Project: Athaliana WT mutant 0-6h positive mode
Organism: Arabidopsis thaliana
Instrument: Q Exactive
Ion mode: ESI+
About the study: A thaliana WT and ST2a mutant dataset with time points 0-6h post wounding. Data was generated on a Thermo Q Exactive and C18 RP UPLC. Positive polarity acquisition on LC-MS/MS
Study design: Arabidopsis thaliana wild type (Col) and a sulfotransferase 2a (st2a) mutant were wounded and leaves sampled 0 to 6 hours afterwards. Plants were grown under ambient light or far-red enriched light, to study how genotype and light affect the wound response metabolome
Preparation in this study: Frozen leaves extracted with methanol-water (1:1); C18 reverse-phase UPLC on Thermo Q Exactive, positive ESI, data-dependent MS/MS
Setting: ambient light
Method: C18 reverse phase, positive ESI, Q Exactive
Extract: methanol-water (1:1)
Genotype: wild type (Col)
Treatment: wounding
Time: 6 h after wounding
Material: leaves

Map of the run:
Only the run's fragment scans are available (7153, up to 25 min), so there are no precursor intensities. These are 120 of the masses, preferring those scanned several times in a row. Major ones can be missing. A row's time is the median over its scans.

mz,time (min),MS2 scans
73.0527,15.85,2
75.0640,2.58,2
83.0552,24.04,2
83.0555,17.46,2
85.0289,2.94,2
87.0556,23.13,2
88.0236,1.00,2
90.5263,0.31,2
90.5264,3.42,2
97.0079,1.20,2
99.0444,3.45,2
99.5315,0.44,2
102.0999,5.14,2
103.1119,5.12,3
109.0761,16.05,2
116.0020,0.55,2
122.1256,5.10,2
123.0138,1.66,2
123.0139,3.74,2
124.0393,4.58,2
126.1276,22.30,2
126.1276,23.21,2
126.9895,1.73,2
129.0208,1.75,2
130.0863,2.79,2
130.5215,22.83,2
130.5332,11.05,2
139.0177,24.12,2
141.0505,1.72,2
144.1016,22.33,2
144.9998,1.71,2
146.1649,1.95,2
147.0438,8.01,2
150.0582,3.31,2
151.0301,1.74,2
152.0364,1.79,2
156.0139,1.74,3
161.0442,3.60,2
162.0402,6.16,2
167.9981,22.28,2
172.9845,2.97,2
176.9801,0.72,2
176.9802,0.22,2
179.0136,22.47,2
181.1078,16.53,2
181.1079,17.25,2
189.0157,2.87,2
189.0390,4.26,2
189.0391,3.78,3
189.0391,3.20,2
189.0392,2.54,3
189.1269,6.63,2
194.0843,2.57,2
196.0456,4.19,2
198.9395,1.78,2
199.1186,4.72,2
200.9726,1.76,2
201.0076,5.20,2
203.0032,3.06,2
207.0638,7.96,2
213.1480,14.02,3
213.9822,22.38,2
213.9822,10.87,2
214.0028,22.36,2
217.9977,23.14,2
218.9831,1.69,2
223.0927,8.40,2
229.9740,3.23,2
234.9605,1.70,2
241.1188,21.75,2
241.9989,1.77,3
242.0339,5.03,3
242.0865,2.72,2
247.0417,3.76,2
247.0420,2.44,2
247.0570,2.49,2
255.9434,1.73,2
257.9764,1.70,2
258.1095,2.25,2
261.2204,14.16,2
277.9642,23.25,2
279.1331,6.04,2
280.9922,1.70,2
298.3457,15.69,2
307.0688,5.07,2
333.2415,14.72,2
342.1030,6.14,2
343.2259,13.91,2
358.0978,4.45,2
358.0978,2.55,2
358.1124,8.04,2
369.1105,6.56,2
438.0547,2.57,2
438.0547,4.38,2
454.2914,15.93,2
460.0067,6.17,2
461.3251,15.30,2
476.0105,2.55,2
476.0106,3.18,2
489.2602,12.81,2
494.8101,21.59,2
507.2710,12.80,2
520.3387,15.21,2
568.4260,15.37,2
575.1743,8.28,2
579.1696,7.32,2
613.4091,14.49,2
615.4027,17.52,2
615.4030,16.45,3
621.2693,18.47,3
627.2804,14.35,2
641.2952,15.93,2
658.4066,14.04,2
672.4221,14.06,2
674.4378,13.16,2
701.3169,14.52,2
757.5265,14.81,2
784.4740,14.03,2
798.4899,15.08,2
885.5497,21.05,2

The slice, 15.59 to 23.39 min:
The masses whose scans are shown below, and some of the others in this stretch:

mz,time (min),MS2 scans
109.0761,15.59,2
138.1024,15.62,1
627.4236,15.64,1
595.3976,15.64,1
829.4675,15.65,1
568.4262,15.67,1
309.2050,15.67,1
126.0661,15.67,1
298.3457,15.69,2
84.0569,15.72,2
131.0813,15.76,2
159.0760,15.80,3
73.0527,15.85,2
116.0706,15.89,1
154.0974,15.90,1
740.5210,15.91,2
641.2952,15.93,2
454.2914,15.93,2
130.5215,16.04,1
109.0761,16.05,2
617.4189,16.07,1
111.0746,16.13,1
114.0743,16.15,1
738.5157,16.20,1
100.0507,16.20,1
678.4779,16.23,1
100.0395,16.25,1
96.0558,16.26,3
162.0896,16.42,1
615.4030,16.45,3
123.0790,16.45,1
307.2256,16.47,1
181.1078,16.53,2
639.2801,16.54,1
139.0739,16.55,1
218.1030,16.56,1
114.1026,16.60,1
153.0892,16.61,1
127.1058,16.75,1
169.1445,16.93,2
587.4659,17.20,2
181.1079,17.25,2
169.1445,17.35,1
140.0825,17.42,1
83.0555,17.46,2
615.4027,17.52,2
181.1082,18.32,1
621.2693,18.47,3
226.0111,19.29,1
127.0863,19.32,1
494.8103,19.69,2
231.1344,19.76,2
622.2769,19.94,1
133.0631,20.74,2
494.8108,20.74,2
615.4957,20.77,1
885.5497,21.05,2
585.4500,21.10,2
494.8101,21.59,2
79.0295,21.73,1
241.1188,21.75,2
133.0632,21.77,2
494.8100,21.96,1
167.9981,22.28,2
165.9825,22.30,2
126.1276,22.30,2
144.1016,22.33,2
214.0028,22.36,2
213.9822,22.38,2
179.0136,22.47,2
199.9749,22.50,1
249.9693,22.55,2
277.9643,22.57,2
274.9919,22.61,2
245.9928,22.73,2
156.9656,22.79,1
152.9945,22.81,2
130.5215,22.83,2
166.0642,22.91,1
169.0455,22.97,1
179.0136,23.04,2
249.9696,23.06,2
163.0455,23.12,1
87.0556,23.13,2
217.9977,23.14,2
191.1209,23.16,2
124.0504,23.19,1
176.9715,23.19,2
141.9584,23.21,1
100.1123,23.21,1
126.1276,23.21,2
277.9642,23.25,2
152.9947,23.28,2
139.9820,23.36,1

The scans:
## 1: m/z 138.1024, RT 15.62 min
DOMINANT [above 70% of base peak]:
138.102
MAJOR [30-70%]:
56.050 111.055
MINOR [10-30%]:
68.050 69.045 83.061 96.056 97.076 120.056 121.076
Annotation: Composition C7H12N3+; not identified further. Confidence 1.00.
Fragment ions: 56.050 C3H6N+; 68.050 C4H6N+; 69.045 C3H5N2+; 83.061 C4H7N2+; 96.056 C4H6N3+; 97.076 C5H9N2+; 121.076 C7H9N2+; 138.102 precursor

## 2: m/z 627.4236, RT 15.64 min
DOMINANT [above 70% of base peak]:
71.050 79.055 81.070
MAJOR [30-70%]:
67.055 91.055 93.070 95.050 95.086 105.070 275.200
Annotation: Ion formula probably C38H59O7+. Another ion of the same compound would help confirm this. Confidence 0.73.
Fragment ions: 67.055 C5H7+; 71.050 C4H7O+; 79.055 C6H7+; 81.070 C6H9+; 91.055 C7H7+; 93.070 C7H9+; 95.050 C6H7O+; 95.086 C7H11+; 105.070 C8H9+; 275.200 C18H27O2+

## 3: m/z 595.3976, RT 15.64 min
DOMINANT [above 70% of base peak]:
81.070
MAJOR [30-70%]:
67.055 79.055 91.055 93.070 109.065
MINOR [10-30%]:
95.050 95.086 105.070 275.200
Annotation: Formula candidates: C37H55O6+ 0.77. Under C37H55O6+: assigned product ions: 275.200 C18H27O2+, 109.065 C7H9O+, 105.070 C8H9+, 95.086 C7H11+, 95.050 C6H7O+, 93.070 C7H9+, 91.055 C7H7+, 81.070 C6H9+, 79.055 C6H7+, 67.055 C5H7+.

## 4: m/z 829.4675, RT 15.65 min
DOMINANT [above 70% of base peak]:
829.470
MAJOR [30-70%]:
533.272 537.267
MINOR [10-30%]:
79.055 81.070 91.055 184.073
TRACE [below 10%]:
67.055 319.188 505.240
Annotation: Ion formula probably C44H70NaO13+. Another ion of the same compound would help confirm this. Confidence 0.59.
Fragment ions: 67.055 C5H7+; 79.055 C6H7+; 81.070 C6H9+; 91.055 C7H7+; 319.188 C17H28NaO4+; 533.272 C27H42NaO9+; 537.267 C26H42NaO10+; 829.470 precursor

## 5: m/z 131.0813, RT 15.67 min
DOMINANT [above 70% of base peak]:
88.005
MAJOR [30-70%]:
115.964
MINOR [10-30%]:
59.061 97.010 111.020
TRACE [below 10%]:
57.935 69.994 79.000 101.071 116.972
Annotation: Ion formula probably C5H11N2O2+. Another ion of the same compound would help confirm this. Some main peaks are unassigned, so the spectrum may be mixed.

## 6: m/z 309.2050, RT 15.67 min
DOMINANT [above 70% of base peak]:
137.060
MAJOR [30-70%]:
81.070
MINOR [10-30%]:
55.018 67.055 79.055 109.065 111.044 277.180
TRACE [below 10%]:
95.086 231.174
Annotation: Ion C18H29O4+, likely [M+H]+ of C18H28O4; structure open. Confidence 0.79.
Fragment ions: 55.018 C3H3O+; 67.055 C5H7+; 79.055 C6H7+; 81.070 C6H9+; 95.086 C7H11+; 109.065 C7H9O+; 111.044 C6H7O2+; 137.060 C8H9O2+; 277.180 C17H25O3+

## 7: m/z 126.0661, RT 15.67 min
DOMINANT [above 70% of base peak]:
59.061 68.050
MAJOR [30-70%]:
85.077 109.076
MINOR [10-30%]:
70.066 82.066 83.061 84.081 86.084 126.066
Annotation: Ion C5H8N3O+, likely [M+H]+ of C5H7N3O; structure open. Confidence 0.78.
Fragment ions: 59.061 C2H7N2+; 68.050 C4H6N+; 70.066 C4H8N+; 83.061 C4H7N2+; 126.066 precursor

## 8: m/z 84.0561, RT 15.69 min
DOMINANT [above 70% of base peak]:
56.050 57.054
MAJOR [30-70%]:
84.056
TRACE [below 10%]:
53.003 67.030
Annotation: Ion C3H6N3+, likely [M+H]+ of C3H5N3; structure open.

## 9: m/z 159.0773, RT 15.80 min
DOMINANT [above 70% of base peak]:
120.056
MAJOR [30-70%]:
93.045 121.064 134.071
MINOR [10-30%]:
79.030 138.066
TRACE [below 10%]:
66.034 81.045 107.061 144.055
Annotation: Low-mass fragments fit 120.056 C6H6N3+, 93.045 C5H5N2+, 81.045 C4H5N2+, 66.034 C4H4N+.

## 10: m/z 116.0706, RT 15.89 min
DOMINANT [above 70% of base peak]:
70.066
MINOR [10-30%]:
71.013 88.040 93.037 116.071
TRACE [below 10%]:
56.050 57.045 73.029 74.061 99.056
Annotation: Ion C5H10NO2+, likely [M+H]+ of C5H9NO2; structure open. Confidence 0.86.
Fragment ions: 56.050 C3H6N+; 70.066 C4H8N+; 71.013 C3H3O2+; 73.029 C3H5O2+; 74.061 C3H8NO+; 88.040 C3H6NO2+; 116.071 precursor
Chance of each structure for C5H9NO2 [M+H]+: Proline, O=C(O)C1CCCN1 40%; not listed 60%

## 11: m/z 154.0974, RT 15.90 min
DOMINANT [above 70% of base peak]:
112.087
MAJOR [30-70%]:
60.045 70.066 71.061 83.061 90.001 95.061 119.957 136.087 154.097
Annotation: Ion C7H12N3O+, likely [M+H]+ of C7H11N3O; structure open. Confidence 0.75.
Fragment ions: 60.045 C2H6NO+; 70.066 C4H8N+; 71.061 C3H7N2+; 83.061 C4H7N2+; 95.061 C5H7N2+; 112.087 C5H10N3+; 136.087 C7H10N3+; 154.097 precursor
Chance of each structure for C7H11N3O [M+H]+: N-Acetylhistamine, CC(=O)NCCc1c[nH]cn1 12%; C=NC=C(N=CC)NC(C)=O 3%; not listed 85%

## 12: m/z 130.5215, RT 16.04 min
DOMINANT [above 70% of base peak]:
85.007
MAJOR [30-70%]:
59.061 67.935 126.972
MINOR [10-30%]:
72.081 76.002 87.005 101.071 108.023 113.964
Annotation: Unknown.

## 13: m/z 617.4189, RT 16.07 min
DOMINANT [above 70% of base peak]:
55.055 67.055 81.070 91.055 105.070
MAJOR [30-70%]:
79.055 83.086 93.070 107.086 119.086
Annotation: Ion formula probably C40H57O5+. Confidence 0.87.
Fragment ions: 55.055 C4H7+; 67.055 C5H7+; 79.055 C6H7+; 81.070 C6H9+; 83.086 C6H11+; 91.055 C7H7+; 93.070 C7H9+; 105.070 C8H9+; 107.086 C8H11+; 119.086 C9H11+

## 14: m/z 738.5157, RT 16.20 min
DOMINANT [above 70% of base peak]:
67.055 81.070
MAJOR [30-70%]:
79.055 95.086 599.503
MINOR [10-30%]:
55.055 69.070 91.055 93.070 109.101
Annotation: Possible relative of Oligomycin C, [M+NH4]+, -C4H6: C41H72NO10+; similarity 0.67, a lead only. Formula candidates: C41H72NO10+ 0.23. Low-mass fragments fit 109.101 C8H13+, 95.086 C7H11+, 93.070 C7H9+, 91.055 C7H7+, 81.070 C6H9+, 79.055 C6H7+, 69.070 C5H9+, 67.055 C5H7+, 55.055 C4H7+.

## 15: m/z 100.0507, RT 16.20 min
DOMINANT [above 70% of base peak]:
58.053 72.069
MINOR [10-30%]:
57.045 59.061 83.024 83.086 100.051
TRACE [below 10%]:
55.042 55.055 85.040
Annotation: Ion formula probably C3H6N3O+. This scan alone may not settle the call. Confidence 0.73.
Fragment ions: 57.045 C2H5N2+; 83.024 C3H3N2O+; 100.051 precursor

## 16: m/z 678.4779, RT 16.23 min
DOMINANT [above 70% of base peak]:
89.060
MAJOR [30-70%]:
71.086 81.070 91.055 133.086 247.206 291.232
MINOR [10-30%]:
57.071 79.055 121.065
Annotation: Ion C35H68NO11+, likely [M+NH4]+ of C35H64O11; structure open. Confidence 0.89.
Fragment ions: 57.071 C4H9+; 71.086 C5H11+; 79.055 C6H7+; 81.070 C6H9+; 89.060 C4H9O2+; 91.055 C7H7+; 121.065 C8H9O+; 133.086 C6H13O3+; 247.206 C17H27O+; 291.232 C19H31O2+
Chance of each structure for C35H64O11 [M+NH4]+: CCCCCCCCCc1ccc(OCCOCCOCCOCCOCCOCCOCCOCCOCCOCCO)cc1 29%; CCCCCCC(C)(C)c1ccc(OCCOCCOCCOCCOCCOCCOCCOCCOCCOCCO)cc1 14%; CC(C)C(C)CC(C)(C)c1ccc(OCCOCCOCCOCCOCCOCCOCCOCCOCCOCCO)cc1 6%; CC(C)CCCCCCc1ccc(OCCOCCOCCOCCOCCOCCOCCOCCOCCOCCO)cc1 3%; not listed 48%

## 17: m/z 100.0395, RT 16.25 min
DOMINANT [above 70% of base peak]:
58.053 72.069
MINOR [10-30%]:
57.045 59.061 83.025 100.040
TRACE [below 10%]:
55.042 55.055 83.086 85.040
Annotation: Ion formula probably C4H6NO2+. The call may need more than this one scan. Some main peaks are unassigned, so the spectrum may be mixed.

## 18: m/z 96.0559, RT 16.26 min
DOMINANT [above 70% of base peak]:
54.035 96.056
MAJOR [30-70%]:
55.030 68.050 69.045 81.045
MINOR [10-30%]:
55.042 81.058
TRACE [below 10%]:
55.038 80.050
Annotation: Ion formula probably C4H6N3+. Confidence 0.70.
Fragment ions: 54.035 C3H4N+; 55.030 C2H3N2+; 69.045 C3H5N2+; 96.056 precursor
Chance of each structure for C4H5N3 [M+H]+: 2-aminopyrimidine, Nc1ncccn1 14%; not listed 86%

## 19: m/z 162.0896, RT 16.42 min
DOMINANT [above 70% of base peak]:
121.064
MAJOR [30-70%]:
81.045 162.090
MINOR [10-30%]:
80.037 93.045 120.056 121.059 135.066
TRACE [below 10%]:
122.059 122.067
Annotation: Low-mass fragments fit 120.056 C6H6N3+, 93.045 C5H5N2+.

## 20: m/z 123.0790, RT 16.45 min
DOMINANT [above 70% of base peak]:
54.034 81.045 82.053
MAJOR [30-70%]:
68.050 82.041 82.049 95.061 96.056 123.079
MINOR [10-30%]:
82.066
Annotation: Low-mass fragments fit 96.056 C4H6N3+, 95.061 C5H7N2+, 82.066 C5H8N+, 81.045 C4H5N2+, 68.050 C4H6N+, 54.034 C3H4N+.

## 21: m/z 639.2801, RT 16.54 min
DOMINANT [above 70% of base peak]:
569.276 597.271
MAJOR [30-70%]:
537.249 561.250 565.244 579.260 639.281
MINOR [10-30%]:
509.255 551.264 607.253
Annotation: Ion C36H39N4O7+, likely [M+H]+ of C36H38N4O7; structure open. Confidence 0.75.
Fragment ions: 561.250 C34H33N4O4+; 565.244 C33H33N4O5+; 569.276 C33H37N4O5+; 579.260 C34H35N4O5+; 597.271 C34H37N4O6+; 639.281 precursor

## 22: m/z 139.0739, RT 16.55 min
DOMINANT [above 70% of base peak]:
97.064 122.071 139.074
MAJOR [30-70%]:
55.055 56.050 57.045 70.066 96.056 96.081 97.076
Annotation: Neutral losses: C2H2O to 97.064. Low-mass fragments fit 122.071 C6H8N3+, 97.076 C5H9N2+, 96.056 C4H6N3+, 70.066 C4H8N+, 55.055 C4H7+.

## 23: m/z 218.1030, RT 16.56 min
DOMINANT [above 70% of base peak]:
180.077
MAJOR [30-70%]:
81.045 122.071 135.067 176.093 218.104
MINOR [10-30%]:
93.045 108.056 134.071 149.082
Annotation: Ion formula probably C10H12N5O+. Another ion of the same compound would help confirm this. Confidence 0.90.
Fragment ions: 81.045 C4H5N2+; 93.045 C5H5N2+; 108.056 C5H6N3+; 122.071 C6H8N3+; 134.071 C7H8N3+; 135.067 C6H7N4+; 149.082 C7H9N4+; 176.093 C8H10N5+; 218.104 precursor

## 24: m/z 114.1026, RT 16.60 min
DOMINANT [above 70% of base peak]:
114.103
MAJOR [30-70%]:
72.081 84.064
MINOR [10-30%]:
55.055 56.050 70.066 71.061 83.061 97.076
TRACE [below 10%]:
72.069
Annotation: Composition C5H12N3+; not identified further. Confidence 0.99.
Fragment ions: 55.055 C4H7+; 56.050 C3H6N+; 70.066 C4H8N+; 71.061 C3H7N2+; 72.081 C4H10N+; 83.061 C4H7N2+; 97.076 C5H9N2+; 114.103 precursor

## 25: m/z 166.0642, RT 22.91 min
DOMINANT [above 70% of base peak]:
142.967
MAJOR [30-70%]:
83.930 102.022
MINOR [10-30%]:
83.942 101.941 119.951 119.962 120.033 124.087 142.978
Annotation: No annotation.

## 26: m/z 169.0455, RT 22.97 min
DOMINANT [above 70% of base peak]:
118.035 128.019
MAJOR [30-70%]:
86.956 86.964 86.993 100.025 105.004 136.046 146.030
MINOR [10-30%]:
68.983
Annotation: Likely magnesium adduct ion: MgC5H9N2O3+. This scan alone may not settle the call. Confidence 0.83.

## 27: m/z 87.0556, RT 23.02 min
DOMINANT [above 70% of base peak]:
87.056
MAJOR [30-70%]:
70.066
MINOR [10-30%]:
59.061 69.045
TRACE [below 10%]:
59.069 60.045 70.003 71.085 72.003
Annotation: Neutral losses: H2O to 69.045, HCN to 60.045, CO to 59.061. Low-mass fragments fit 69.045 C3H5N2+, 60.045 C2H6NO+, 59.061 C2H7N2+.

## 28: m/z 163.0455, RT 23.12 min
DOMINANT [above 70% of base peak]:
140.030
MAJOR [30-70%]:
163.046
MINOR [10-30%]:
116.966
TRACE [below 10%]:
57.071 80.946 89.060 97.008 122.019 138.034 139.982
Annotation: No confident match or formula.

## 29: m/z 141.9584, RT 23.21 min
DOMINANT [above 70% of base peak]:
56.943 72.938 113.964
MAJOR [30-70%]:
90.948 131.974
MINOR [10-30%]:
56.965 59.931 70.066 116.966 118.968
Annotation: Reads as inorganic or metal-containing ion. Confidence 0.80.

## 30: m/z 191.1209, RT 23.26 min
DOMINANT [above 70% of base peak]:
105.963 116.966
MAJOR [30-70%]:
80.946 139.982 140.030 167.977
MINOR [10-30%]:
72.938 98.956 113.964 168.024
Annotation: Unassigned.

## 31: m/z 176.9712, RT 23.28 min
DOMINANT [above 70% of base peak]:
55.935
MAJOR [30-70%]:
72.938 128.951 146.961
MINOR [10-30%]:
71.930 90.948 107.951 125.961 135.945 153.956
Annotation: Reads as inorganic or metal-containing ion. Confidence 0.80.

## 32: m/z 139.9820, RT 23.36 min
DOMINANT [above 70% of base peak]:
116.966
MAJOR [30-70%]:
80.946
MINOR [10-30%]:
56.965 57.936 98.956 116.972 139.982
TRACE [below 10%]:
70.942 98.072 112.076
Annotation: Reads as inorganic or metal-containing ion. Confidence 0.80.

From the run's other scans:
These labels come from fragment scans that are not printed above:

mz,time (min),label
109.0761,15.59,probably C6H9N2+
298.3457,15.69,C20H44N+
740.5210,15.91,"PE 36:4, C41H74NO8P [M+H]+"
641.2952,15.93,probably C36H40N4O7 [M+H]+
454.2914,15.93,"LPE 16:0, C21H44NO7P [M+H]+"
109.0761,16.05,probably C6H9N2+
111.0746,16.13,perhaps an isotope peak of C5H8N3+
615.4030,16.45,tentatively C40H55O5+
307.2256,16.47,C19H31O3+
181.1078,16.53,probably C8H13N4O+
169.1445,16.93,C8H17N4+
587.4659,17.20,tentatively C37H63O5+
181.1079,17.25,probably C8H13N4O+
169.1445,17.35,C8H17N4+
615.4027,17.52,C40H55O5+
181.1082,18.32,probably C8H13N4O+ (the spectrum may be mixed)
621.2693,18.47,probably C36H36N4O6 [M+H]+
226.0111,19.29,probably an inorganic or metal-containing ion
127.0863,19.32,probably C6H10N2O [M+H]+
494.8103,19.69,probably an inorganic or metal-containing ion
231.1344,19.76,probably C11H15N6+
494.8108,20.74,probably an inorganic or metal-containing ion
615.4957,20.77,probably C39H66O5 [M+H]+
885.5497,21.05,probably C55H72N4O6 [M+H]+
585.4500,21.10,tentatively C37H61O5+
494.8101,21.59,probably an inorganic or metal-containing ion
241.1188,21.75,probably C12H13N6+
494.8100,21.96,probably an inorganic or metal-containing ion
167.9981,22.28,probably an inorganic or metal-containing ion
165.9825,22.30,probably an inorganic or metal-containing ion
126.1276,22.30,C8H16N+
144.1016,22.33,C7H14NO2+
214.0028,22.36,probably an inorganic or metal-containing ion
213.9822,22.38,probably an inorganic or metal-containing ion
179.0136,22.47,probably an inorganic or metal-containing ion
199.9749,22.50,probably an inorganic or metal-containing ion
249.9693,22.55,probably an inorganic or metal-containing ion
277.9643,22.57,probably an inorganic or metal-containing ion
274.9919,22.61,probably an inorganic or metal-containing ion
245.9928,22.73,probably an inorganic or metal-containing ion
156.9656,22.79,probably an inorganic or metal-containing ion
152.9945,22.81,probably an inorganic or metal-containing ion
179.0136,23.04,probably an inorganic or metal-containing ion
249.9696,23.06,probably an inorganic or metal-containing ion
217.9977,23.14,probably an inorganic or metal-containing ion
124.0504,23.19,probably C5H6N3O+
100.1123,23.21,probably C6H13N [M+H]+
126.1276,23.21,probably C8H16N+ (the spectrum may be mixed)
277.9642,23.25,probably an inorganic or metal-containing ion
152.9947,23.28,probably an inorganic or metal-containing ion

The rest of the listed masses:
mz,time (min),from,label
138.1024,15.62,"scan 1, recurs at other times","C7H12N3+ (perhaps background, or a peak's tail)"
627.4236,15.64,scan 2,tentatively C38H59O7+
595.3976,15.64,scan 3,unassigned
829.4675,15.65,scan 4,tentatively C44H70NaO13+
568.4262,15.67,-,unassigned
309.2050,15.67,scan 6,probably C18H28O4 [M+H]+
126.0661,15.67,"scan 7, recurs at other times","probably C5H7N3O [M+H]+ (perhaps background, or a peak's tail)"
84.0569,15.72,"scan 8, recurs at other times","probably C3H5N3 [M+H]+ (perhaps background, or a peak's tail)"
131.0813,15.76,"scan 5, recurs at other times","tentatively C5H11N2O2+ (the spectrum may be mixed) (perhaps background, or a peak's tail)"
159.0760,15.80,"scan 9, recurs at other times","unassigned (perhaps background, or a peak's tail)"
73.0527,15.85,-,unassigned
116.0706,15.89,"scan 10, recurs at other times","probably C5H9NO2 [M+H]+ (perhaps background, or a peak's tail)"
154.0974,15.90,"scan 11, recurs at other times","probably C7H11N3O [M+H]+ (perhaps background, or a peak's tail)"
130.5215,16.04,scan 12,unassigned
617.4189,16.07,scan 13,tentatively C40H57O5+
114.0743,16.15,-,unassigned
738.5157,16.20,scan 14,unassigned
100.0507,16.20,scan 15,tentatively C3H6N3O+
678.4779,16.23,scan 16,probably C35H64O11 [M+NH4]+
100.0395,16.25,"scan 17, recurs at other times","tentatively C4H6NO2+ (the spectrum may be mixed) (perhaps background, or a peak's tail)"
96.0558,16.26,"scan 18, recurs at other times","tentatively C4H6N3+ (perhaps background, or a peak's tail)"
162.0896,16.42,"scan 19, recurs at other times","unassigned (perhaps background, or a peak's tail)"
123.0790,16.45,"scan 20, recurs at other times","unassigned (perhaps background, or a peak's tail)"
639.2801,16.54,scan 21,probably C36H38N4O7 [M+H]+
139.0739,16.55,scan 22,unassigned
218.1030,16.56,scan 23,tentatively C10H12N5O+
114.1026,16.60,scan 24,C5H12N3+
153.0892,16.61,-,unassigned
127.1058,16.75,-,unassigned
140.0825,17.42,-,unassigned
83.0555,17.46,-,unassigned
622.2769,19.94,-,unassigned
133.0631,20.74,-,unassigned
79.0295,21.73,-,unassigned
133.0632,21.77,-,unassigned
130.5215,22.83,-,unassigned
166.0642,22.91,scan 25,unassigned
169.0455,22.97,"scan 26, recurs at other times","probably a magnesium adduct ion (perhaps background, or a peak's tail)"
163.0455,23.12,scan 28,unassigned
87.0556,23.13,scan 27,unassigned
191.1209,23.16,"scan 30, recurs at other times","unassigned (perhaps background, or a peak's tail)"
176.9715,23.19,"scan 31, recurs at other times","probably an inorganic or metal-containing ion (perhaps background, or a peak's tail)"
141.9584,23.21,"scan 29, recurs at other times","probably an inorganic or metal-containing ion (perhaps background, or a peak's tail)"
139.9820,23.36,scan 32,probably an inorganic or metal-containing ion